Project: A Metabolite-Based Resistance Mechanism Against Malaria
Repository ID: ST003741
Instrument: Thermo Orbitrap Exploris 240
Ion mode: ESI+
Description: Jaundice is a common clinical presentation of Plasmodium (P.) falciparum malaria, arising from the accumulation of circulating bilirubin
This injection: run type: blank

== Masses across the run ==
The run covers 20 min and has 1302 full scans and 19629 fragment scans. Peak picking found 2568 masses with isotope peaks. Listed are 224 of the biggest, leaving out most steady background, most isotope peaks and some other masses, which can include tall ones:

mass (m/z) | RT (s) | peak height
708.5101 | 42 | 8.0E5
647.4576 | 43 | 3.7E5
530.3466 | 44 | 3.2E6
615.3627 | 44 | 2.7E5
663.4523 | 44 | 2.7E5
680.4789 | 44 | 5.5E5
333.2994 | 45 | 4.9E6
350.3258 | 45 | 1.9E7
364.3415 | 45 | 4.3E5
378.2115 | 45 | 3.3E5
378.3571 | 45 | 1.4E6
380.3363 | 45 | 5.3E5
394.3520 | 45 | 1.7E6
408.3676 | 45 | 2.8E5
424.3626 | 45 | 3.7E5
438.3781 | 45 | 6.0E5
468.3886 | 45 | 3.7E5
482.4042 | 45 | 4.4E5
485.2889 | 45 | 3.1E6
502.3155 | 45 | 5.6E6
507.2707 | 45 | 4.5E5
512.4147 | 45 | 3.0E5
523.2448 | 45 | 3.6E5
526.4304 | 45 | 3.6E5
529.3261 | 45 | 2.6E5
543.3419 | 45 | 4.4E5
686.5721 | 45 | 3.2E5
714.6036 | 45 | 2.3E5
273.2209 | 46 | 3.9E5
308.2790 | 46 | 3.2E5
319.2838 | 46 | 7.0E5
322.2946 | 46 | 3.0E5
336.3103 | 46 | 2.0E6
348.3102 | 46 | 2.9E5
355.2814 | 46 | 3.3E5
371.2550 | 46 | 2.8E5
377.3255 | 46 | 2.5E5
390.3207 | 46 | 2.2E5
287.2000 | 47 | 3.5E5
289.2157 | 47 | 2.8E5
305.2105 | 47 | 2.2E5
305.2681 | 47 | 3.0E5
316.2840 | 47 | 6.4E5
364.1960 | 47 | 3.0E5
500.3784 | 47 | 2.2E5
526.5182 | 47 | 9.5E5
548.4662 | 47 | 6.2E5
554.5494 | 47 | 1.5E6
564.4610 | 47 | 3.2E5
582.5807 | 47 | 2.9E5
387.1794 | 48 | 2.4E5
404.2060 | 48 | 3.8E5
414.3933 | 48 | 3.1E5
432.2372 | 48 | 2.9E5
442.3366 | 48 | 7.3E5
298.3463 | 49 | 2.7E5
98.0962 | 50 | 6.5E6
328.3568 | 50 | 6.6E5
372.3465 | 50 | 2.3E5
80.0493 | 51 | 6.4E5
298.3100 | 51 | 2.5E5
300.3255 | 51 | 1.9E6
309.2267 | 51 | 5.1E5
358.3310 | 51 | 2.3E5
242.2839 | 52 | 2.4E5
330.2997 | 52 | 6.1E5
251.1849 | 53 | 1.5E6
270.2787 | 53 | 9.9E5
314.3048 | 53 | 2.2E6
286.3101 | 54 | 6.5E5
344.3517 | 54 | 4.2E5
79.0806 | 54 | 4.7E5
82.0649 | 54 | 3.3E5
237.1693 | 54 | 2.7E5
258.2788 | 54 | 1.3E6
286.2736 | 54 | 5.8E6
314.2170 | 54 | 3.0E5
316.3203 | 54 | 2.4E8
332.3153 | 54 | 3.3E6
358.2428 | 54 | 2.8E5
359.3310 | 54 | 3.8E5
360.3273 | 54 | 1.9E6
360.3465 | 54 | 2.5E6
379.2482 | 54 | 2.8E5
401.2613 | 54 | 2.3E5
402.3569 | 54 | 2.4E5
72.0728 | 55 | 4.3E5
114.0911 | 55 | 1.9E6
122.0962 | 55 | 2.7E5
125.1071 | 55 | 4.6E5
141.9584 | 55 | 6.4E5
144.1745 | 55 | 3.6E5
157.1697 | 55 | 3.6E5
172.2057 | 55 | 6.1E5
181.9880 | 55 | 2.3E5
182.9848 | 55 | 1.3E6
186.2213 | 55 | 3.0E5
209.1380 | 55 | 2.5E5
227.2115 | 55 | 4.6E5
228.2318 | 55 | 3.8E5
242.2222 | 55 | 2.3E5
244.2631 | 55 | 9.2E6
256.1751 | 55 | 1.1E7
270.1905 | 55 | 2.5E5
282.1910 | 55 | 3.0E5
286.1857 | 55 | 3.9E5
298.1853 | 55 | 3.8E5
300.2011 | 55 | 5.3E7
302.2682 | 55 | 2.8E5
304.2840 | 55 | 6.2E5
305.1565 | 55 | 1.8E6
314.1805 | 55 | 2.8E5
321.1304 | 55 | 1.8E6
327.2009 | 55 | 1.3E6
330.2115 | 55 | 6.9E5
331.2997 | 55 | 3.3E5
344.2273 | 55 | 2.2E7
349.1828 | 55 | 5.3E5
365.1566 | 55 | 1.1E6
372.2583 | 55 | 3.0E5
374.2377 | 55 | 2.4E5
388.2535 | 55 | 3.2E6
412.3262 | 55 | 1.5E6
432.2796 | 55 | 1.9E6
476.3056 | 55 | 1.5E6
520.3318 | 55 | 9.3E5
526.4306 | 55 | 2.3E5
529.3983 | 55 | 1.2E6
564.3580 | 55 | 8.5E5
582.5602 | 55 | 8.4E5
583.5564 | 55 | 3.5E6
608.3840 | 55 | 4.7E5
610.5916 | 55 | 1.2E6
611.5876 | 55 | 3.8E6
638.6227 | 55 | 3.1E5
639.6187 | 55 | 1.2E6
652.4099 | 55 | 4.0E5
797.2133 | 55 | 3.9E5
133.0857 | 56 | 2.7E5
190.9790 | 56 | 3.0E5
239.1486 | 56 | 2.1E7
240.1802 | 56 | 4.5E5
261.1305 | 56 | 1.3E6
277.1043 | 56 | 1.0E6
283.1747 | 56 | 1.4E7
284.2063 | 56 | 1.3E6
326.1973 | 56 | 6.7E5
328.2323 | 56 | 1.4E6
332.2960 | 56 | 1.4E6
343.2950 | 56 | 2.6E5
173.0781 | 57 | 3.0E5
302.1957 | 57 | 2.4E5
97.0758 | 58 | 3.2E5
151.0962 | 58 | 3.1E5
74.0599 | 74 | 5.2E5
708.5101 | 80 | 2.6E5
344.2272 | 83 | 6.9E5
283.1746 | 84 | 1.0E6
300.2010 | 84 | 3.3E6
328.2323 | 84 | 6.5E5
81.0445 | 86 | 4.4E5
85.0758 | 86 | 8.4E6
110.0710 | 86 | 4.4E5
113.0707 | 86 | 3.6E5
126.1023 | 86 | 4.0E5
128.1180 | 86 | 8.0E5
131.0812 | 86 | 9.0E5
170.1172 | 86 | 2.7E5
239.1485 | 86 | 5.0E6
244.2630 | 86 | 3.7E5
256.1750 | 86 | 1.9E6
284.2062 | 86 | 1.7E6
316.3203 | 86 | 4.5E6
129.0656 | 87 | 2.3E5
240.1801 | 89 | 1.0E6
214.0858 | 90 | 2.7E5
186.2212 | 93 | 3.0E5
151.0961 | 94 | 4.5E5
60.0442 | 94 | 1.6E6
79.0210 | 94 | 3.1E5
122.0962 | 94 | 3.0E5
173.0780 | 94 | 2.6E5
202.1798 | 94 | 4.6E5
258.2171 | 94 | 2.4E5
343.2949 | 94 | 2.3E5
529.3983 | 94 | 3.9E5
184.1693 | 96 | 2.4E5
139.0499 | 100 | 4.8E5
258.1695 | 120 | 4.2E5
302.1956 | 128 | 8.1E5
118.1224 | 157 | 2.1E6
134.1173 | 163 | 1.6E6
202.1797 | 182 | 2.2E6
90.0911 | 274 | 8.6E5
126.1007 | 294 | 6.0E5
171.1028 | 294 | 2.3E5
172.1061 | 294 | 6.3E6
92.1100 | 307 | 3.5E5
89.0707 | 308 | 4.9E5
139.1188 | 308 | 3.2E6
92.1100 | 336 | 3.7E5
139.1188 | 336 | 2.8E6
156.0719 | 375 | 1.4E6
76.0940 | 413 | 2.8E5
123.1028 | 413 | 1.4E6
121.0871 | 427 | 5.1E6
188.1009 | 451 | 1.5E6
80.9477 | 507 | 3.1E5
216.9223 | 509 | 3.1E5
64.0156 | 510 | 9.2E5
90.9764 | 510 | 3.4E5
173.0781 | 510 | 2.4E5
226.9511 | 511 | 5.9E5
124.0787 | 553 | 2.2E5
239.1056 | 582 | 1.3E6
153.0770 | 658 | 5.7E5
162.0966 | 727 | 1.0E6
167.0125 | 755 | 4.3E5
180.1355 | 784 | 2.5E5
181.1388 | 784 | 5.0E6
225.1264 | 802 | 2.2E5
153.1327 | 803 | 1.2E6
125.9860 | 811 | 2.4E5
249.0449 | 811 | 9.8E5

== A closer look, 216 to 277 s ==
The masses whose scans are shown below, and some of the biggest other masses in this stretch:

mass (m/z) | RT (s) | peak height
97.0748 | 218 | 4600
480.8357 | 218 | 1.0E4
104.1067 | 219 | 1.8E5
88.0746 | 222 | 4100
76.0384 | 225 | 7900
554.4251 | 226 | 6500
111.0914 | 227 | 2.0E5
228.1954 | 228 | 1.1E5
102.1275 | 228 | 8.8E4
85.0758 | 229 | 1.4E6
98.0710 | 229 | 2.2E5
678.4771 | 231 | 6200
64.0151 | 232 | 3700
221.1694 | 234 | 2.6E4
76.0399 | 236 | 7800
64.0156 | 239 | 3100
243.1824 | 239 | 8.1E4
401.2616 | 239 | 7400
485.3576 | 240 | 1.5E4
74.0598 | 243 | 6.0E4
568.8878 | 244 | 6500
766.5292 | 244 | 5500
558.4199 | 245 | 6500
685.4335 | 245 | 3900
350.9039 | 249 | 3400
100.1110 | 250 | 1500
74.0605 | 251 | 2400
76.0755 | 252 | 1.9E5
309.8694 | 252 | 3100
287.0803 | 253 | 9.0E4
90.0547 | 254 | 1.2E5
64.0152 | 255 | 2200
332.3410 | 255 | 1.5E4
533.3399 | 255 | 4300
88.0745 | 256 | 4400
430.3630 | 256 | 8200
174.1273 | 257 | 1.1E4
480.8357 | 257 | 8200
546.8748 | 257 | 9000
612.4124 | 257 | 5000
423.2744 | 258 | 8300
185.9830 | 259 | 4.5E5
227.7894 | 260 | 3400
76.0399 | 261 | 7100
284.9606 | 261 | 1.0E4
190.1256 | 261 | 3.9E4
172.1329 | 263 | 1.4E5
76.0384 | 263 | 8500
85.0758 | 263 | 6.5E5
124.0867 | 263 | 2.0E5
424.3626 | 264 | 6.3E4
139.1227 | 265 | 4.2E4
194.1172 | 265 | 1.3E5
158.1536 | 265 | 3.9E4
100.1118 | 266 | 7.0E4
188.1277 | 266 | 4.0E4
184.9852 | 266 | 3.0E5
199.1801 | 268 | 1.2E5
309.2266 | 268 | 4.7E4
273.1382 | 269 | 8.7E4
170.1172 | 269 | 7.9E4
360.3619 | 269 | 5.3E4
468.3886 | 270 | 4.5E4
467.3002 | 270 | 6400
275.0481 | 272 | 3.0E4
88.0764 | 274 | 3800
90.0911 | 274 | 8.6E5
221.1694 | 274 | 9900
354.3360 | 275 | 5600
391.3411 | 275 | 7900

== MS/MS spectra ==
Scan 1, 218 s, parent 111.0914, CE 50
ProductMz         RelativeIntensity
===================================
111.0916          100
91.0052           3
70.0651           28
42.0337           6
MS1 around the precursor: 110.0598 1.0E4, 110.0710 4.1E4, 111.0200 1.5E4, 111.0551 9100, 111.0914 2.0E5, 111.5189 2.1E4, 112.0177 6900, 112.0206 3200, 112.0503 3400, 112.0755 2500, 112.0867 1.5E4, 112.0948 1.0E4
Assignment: The ion is C6H11N2+.
Peaks: 42.0337: C2H4N+ (C4H7N lost); 70.0651: C4H8N+ (C2H3N lost); 111.0916: C6H11N2+ precursor

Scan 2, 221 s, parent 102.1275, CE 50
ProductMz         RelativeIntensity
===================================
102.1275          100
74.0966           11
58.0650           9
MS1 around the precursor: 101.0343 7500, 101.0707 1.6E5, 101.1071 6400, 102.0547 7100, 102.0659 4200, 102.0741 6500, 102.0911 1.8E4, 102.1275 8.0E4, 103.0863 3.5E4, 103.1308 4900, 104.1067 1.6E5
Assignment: C6H16N+; most likely C6H15N as [M+H]+. No structure assigned. Likely class: Organonitrogen compounds.
Chance of each structure for C6H15N [M+H]+: Triethylamine, CCN(CC)CC: 0.45; other: 0.55
Peaks: 58.0650: C3H8N+ (C3H8 lost); 74.0966: C4H12N+ (C2H4 lost); 102.1275: C6H16N+ precursor

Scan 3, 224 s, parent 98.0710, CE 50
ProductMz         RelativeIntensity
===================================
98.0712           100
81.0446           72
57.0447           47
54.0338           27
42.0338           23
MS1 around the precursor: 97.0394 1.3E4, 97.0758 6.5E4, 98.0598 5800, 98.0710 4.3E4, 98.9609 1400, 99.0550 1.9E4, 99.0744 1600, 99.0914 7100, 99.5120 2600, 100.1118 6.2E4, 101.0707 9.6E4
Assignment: The ion is C4H8N3+.
Peaks: 42.0338: C2H4N+ (C2H4N2 lost); 54.0338: C3H4N+ (CH4N2 lost); 57.0447: C2H5N2+ (C2H3N lost); 81.0446: C4H5N2+ (NH3 lost); 98.0712: C4H8N3+ precursor

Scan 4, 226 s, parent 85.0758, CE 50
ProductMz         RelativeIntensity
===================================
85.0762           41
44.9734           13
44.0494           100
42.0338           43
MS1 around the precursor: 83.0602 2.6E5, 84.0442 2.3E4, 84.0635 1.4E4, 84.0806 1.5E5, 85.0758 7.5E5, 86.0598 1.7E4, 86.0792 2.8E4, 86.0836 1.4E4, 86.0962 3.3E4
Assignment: The ion is C4H9N2+.
Peaks: 42.0338: C2H4N+ (C2H5N lost); 44.0494: C2H6N+ (C2H3N lost); 85.0762: C4H9N2+ precursor

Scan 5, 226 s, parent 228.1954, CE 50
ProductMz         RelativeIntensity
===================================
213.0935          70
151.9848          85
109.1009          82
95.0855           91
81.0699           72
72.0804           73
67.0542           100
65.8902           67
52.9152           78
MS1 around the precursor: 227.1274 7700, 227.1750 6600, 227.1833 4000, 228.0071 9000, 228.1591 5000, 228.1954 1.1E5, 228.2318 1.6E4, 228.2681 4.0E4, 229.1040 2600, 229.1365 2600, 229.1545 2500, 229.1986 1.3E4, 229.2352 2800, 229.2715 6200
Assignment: The ion is C13H26NO2+.
Peaks: 67.0542: C5H7+; 72.0804: C4H10N+; 81.0699: C6H9+; 95.0855: C7H11+; 109.1009: C8H13+

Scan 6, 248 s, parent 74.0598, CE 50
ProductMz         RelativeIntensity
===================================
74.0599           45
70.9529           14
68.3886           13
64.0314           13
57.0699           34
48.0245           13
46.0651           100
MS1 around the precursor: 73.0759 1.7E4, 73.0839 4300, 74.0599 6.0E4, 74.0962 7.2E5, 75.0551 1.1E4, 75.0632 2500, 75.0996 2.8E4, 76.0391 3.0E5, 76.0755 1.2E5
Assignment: C3H8NO+; most likely C3H7NO as [M+H]+. No structure assigned. This scan alone may not settle the call. The spectrum may be mixed.
Chance of each structure for C3H7NO [M+H]+: Dimethylformamide, CN(C)C=O: 0.35; N-Methylacetamide, CNC(C)=O: 0.09; 2-methyloxiran-2-amine, CC1(N)CO1: 0.07; other: 0.49
Peaks: 46.0651: C2H8N+ (CO lost); 74.0599: C3H8NO+ precursor

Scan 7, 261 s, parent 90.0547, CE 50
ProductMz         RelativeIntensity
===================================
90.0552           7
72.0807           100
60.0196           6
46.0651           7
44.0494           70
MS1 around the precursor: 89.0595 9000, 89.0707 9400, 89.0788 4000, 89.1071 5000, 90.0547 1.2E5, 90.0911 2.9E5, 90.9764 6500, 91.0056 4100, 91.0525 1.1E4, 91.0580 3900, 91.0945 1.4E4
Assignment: C3H8NO2+; most likely C3H7NO2 as [M+H]+. No structure assigned. The spectrum may be mixed.

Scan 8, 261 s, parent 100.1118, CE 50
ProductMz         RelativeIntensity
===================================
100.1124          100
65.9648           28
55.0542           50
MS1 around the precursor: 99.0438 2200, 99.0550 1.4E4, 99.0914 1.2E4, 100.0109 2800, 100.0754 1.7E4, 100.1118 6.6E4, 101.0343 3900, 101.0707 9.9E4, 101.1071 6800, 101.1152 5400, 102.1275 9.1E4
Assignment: The ion is C6H14N+. This scan alone may not settle the call.
Peaks: 55.0542: C4H7+ (C2H7N lost); 100.1124: C6H14N+ precursor

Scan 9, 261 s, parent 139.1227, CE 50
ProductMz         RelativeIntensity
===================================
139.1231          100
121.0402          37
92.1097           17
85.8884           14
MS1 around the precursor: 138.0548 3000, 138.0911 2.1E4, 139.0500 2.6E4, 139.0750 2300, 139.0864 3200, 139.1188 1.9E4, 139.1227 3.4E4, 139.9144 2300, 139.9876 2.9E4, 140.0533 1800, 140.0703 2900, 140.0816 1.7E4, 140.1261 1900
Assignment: The ion is C8H15N2+. This scan alone may not settle the call. The spectrum may be mixed.

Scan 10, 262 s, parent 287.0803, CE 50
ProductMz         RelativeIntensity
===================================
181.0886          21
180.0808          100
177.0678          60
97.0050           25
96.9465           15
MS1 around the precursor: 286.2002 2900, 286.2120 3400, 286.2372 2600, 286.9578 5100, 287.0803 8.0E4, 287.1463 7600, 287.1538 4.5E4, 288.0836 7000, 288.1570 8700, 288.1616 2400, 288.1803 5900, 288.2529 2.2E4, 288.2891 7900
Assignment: Ion formula probably C9H21O6P2+. This scan alone may not settle the call. Much of the strong signal is not assigned to this ion.

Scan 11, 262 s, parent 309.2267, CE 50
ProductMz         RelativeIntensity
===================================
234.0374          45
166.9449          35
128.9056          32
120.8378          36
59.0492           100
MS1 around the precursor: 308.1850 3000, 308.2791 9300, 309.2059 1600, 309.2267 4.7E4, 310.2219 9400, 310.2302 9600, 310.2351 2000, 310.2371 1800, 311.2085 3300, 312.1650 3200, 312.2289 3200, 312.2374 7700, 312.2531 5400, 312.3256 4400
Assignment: The ion is C15H33O6+. This scan alone may not settle the call. Much of the strong signal is not assigned to this ion.

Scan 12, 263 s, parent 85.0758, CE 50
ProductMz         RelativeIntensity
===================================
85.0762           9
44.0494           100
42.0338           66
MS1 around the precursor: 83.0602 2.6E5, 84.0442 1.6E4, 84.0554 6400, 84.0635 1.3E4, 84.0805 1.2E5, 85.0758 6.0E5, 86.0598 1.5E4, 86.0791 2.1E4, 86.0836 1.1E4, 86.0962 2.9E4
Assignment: Ion formula probably C4H9N2+.
Peaks: 42.0338: C2H4N+ (C2H5N lost); 44.0494: C2H6N+ (C2H3N lost); 85.0762: C4H9N2+ precursor

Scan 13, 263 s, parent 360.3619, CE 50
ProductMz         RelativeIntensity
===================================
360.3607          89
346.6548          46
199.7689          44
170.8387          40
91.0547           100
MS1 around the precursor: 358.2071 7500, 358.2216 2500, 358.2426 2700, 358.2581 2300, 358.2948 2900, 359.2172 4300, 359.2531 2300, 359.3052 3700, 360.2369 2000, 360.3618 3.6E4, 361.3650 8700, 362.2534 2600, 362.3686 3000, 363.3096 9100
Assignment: Ion formula probably C25H46N+.

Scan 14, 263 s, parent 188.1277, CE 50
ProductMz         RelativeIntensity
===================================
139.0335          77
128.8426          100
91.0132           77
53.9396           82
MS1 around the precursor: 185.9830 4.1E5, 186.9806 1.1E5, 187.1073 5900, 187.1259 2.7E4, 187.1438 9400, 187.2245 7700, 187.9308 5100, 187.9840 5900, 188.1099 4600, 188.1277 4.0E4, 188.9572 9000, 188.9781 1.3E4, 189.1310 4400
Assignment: Ion formula probably C9H18NO3+. This scan alone may not settle the call. Much of the strong signal is not assigned to this ion.

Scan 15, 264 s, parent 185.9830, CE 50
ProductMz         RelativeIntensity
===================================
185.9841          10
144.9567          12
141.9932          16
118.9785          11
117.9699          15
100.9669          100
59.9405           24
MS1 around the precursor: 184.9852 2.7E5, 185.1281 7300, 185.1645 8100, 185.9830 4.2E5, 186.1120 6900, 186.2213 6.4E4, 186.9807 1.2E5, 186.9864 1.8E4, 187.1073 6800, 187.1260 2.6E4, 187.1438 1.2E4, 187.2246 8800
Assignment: Likely inorganic or metal-containing ion.

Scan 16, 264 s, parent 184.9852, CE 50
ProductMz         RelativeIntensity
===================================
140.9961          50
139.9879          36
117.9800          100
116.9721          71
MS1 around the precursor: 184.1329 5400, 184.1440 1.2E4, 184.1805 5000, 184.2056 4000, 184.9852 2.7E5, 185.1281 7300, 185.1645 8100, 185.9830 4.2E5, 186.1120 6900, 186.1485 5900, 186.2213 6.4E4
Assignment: Likely inorganic or metal-containing ion.

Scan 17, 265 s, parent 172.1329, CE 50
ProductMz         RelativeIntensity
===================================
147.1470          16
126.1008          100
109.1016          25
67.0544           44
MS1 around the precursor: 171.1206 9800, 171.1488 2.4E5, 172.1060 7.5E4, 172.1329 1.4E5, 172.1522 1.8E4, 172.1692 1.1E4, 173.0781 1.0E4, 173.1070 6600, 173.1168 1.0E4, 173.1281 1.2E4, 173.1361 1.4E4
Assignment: The ion is C9H18NO2+. Much of the strong signal is not assigned to this ion.

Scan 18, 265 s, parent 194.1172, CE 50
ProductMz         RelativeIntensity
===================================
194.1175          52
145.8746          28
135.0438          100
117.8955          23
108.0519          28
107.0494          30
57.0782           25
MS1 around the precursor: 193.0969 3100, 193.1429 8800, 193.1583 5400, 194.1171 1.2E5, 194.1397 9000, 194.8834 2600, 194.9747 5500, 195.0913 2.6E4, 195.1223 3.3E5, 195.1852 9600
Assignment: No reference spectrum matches. Formula: undetermined. Losses from the precursor: C3H9N to 135.0438.

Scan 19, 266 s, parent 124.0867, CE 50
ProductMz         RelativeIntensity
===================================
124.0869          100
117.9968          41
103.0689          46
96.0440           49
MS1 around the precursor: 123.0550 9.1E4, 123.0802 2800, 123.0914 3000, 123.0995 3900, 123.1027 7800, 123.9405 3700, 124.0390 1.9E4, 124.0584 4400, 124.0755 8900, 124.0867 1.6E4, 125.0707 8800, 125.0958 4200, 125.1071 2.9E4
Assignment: Ion formula probably C6H10N3+. This ion alone may not settle the call. The spectrum may be mixed.

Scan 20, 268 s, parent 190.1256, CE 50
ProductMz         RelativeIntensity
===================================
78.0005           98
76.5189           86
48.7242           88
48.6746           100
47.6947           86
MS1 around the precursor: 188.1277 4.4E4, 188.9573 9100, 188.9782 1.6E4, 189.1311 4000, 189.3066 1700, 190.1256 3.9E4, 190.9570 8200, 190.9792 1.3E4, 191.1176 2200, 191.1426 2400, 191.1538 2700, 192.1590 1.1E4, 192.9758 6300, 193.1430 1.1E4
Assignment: The ion is C9H20NOS+. This scan alone may not settle the call. Much of the strong signal is not assigned to this ion.

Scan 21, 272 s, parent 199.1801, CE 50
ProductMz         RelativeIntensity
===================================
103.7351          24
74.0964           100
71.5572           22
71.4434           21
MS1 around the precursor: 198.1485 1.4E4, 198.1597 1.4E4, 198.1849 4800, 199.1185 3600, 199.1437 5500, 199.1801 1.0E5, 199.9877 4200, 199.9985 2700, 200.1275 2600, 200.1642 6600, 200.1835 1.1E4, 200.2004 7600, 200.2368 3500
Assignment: C11H23N2O+; most likely C11H22N2O as [M+H]+. No structure assigned. This scan alone may not settle the call.
Chance of each structure for C11H22N2O [M+H]+: 3-cyclohexyl-1,1-diethylurea, CCN(CC)C(=O)NC1CCCCC1: 0.34; other: 0.66
Peaks: 74.0964: C4H12N+

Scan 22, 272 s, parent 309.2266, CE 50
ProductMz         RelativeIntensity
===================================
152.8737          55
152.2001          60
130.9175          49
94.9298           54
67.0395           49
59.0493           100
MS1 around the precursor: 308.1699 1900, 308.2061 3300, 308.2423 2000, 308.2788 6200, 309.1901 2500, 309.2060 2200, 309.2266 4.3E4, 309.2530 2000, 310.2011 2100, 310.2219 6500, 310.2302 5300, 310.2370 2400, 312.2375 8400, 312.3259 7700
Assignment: The ion is C15H33O6+. This scan alone may not settle the call. Much of the strong signal is not assigned to this ion.

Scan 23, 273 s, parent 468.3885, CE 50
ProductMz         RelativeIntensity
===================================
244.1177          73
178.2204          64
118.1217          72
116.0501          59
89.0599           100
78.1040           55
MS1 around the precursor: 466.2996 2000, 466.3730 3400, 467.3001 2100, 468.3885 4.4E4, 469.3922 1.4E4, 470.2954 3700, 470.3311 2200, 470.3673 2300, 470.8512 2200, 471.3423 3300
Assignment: Ion formula probably C24H54NO7+. This scan alone may not settle the call.

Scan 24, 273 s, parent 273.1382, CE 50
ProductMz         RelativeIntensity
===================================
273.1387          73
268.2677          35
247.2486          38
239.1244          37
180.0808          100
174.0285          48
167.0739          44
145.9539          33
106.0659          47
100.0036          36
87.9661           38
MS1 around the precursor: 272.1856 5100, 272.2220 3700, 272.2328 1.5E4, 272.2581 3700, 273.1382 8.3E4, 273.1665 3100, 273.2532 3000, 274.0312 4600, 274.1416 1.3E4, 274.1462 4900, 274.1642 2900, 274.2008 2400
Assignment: The ion is C19H17N2+. This scan alone may not settle the call. Much of the strong signal is not assigned to this ion.

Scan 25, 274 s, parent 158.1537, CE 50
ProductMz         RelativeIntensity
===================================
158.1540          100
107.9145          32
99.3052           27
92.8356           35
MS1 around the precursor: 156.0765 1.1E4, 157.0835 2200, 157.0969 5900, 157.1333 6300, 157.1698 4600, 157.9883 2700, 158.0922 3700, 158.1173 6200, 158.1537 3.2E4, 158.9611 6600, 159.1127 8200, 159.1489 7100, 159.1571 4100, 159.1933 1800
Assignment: Ion formula probably C9H20NO+. This scan alone may not settle the call.

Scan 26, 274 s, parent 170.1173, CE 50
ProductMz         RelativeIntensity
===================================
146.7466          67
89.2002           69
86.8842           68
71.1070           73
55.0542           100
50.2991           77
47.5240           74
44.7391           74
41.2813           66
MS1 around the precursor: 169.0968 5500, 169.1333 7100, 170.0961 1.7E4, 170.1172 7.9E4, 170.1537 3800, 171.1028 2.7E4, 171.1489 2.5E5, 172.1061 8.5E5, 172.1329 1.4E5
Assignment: The ion is C9H16NO2+. This scan alone may not settle the call. Much of the strong signal is not assigned to this ion.

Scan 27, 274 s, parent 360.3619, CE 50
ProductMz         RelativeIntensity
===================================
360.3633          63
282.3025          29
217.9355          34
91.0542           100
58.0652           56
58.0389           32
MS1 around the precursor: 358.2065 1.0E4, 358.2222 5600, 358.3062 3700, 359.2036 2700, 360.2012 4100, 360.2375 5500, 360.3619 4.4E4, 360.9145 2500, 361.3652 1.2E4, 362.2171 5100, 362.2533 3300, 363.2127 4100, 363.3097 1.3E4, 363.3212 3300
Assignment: [M]+ of C25H46N; a weak lead is Cetalkonium, CCCCCCCCCCCCCCCC[N+](C)(C)Cc1ccccc1 or something close to it. Likely class: Benzene and substituted derivatives.
Chance of each structure for C25H46N [M]+: Cetalkonium, CCCCCCCCCCCCCCCC[N+](C)(C)Cc1ccccc1: 0.32; other: 0.68
Peaks: 58.0652: C3H8N+; 91.0542: C7H7+; 360.3633: C25H46N+ precursor

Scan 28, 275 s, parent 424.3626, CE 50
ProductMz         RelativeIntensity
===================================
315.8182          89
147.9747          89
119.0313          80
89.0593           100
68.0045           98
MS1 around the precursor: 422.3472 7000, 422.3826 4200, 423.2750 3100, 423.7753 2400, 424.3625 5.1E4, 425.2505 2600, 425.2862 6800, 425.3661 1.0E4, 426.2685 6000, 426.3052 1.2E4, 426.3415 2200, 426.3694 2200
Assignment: Ion formula probably C22H50NO6+. This scan alone may not settle the call. Much of the strong signal is not assigned to this ion.

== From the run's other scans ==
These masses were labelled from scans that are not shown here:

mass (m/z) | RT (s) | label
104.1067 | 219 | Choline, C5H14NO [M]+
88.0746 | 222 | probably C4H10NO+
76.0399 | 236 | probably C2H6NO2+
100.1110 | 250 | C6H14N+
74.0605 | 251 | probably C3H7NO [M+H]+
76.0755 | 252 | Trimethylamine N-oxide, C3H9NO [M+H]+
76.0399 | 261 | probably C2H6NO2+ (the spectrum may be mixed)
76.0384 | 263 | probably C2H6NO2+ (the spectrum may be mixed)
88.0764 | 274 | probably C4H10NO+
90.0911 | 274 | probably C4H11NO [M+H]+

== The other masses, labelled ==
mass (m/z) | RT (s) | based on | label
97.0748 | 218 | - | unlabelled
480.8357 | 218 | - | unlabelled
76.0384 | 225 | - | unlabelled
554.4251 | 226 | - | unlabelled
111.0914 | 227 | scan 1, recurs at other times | C6H11N2+ (perhaps background, or a peak's tail)
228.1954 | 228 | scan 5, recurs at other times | C13H26NO2+ (perhaps background, or a peak's tail)
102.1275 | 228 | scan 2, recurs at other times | probably C6H15N [M+H]+ (perhaps background, or a peak's tail)
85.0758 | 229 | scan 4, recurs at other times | C4H9N2+ (perhaps background, or a peak's tail)
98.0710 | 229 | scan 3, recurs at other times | C4H8N3+ (perhaps background, or a peak's tail)
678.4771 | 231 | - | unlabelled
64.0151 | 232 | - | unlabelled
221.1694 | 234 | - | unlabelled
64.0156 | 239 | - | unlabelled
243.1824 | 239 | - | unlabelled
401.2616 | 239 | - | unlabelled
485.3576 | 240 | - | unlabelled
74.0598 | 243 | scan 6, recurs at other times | probably C3H7NO [M+H]+ (the spectrum may be mixed) (perhaps background, or a peak's tail)
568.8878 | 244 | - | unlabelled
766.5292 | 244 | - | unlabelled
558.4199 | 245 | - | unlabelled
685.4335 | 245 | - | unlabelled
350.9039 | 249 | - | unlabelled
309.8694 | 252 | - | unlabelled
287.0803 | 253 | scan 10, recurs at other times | tentatively C9H21O6P2+ (the spectrum may be mixed) (perhaps background, or a peak's tail)
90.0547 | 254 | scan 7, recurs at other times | probably C3H7NO2 [M+H]+ (the spectrum may be mixed) (perhaps background, or a peak's tail)
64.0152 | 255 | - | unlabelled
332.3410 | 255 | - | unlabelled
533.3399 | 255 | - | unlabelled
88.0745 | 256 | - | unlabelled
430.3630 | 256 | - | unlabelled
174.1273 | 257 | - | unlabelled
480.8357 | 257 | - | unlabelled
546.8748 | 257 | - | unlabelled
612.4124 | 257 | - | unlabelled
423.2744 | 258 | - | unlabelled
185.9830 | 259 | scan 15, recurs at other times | probably an inorganic or metal-containing ion (perhaps background, or a peak's tail)
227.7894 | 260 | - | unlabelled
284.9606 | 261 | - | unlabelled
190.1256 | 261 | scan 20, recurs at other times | probably C9H20NOS+ (the spectrum may be mixed) (perhaps background, or a peak's tail)
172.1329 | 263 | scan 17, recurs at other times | probably C9H18NO2+ (the spectrum may be mixed) (perhaps background, or a peak's tail)
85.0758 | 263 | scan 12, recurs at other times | tentatively C4H9N2+ (perhaps background, or a peak's tail)
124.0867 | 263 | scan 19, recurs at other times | tentatively C6H10N3+ (the spectrum may be mixed) (perhaps background, or a peak's tail)
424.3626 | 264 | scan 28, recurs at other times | tentatively C22H50NO6+ (the spectrum may be mixed) (perhaps background, or a peak's tail)
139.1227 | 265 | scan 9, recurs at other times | probably C8H15N2+ (the spectrum may be mixed) (perhaps background, or a peak's tail)
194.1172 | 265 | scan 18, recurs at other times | unlabelled (perhaps background, or a peak's tail)
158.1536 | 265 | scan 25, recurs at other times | tentatively C9H20NO+ (perhaps background, or a peak's tail)
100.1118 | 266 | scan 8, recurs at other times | probably C6H14N+ (perhaps background, or a peak's tail)
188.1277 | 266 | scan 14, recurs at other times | tentatively C9H18NO3+ (the spectrum may be mixed) (perhaps background, or a peak's tail)
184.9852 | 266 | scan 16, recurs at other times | probably an inorganic or metal-containing ion (perhaps background, or a peak's tail)
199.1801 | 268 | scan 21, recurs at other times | probably C11H22N2O [M+H]+ (perhaps background, or a peak's tail)
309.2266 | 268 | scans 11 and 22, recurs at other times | probably C15H33O6+ (the spectrum may be mixed) (perhaps background, or a peak's tail)
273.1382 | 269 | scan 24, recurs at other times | probably C19H17N2+ (the spectrum may be mixed) (perhaps background, or a peak's tail)
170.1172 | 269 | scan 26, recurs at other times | probably C9H16NO2+ (the spectrum may be mixed) (perhaps background, or a peak's tail)
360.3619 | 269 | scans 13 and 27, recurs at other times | tentatively Cetalkonium or an isomer, C25H46N [M]+, usually a lab contaminant (perhaps background, or a peak's tail)
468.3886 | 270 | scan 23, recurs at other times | tentatively C24H54NO7+ (perhaps background, or a peak's tail)
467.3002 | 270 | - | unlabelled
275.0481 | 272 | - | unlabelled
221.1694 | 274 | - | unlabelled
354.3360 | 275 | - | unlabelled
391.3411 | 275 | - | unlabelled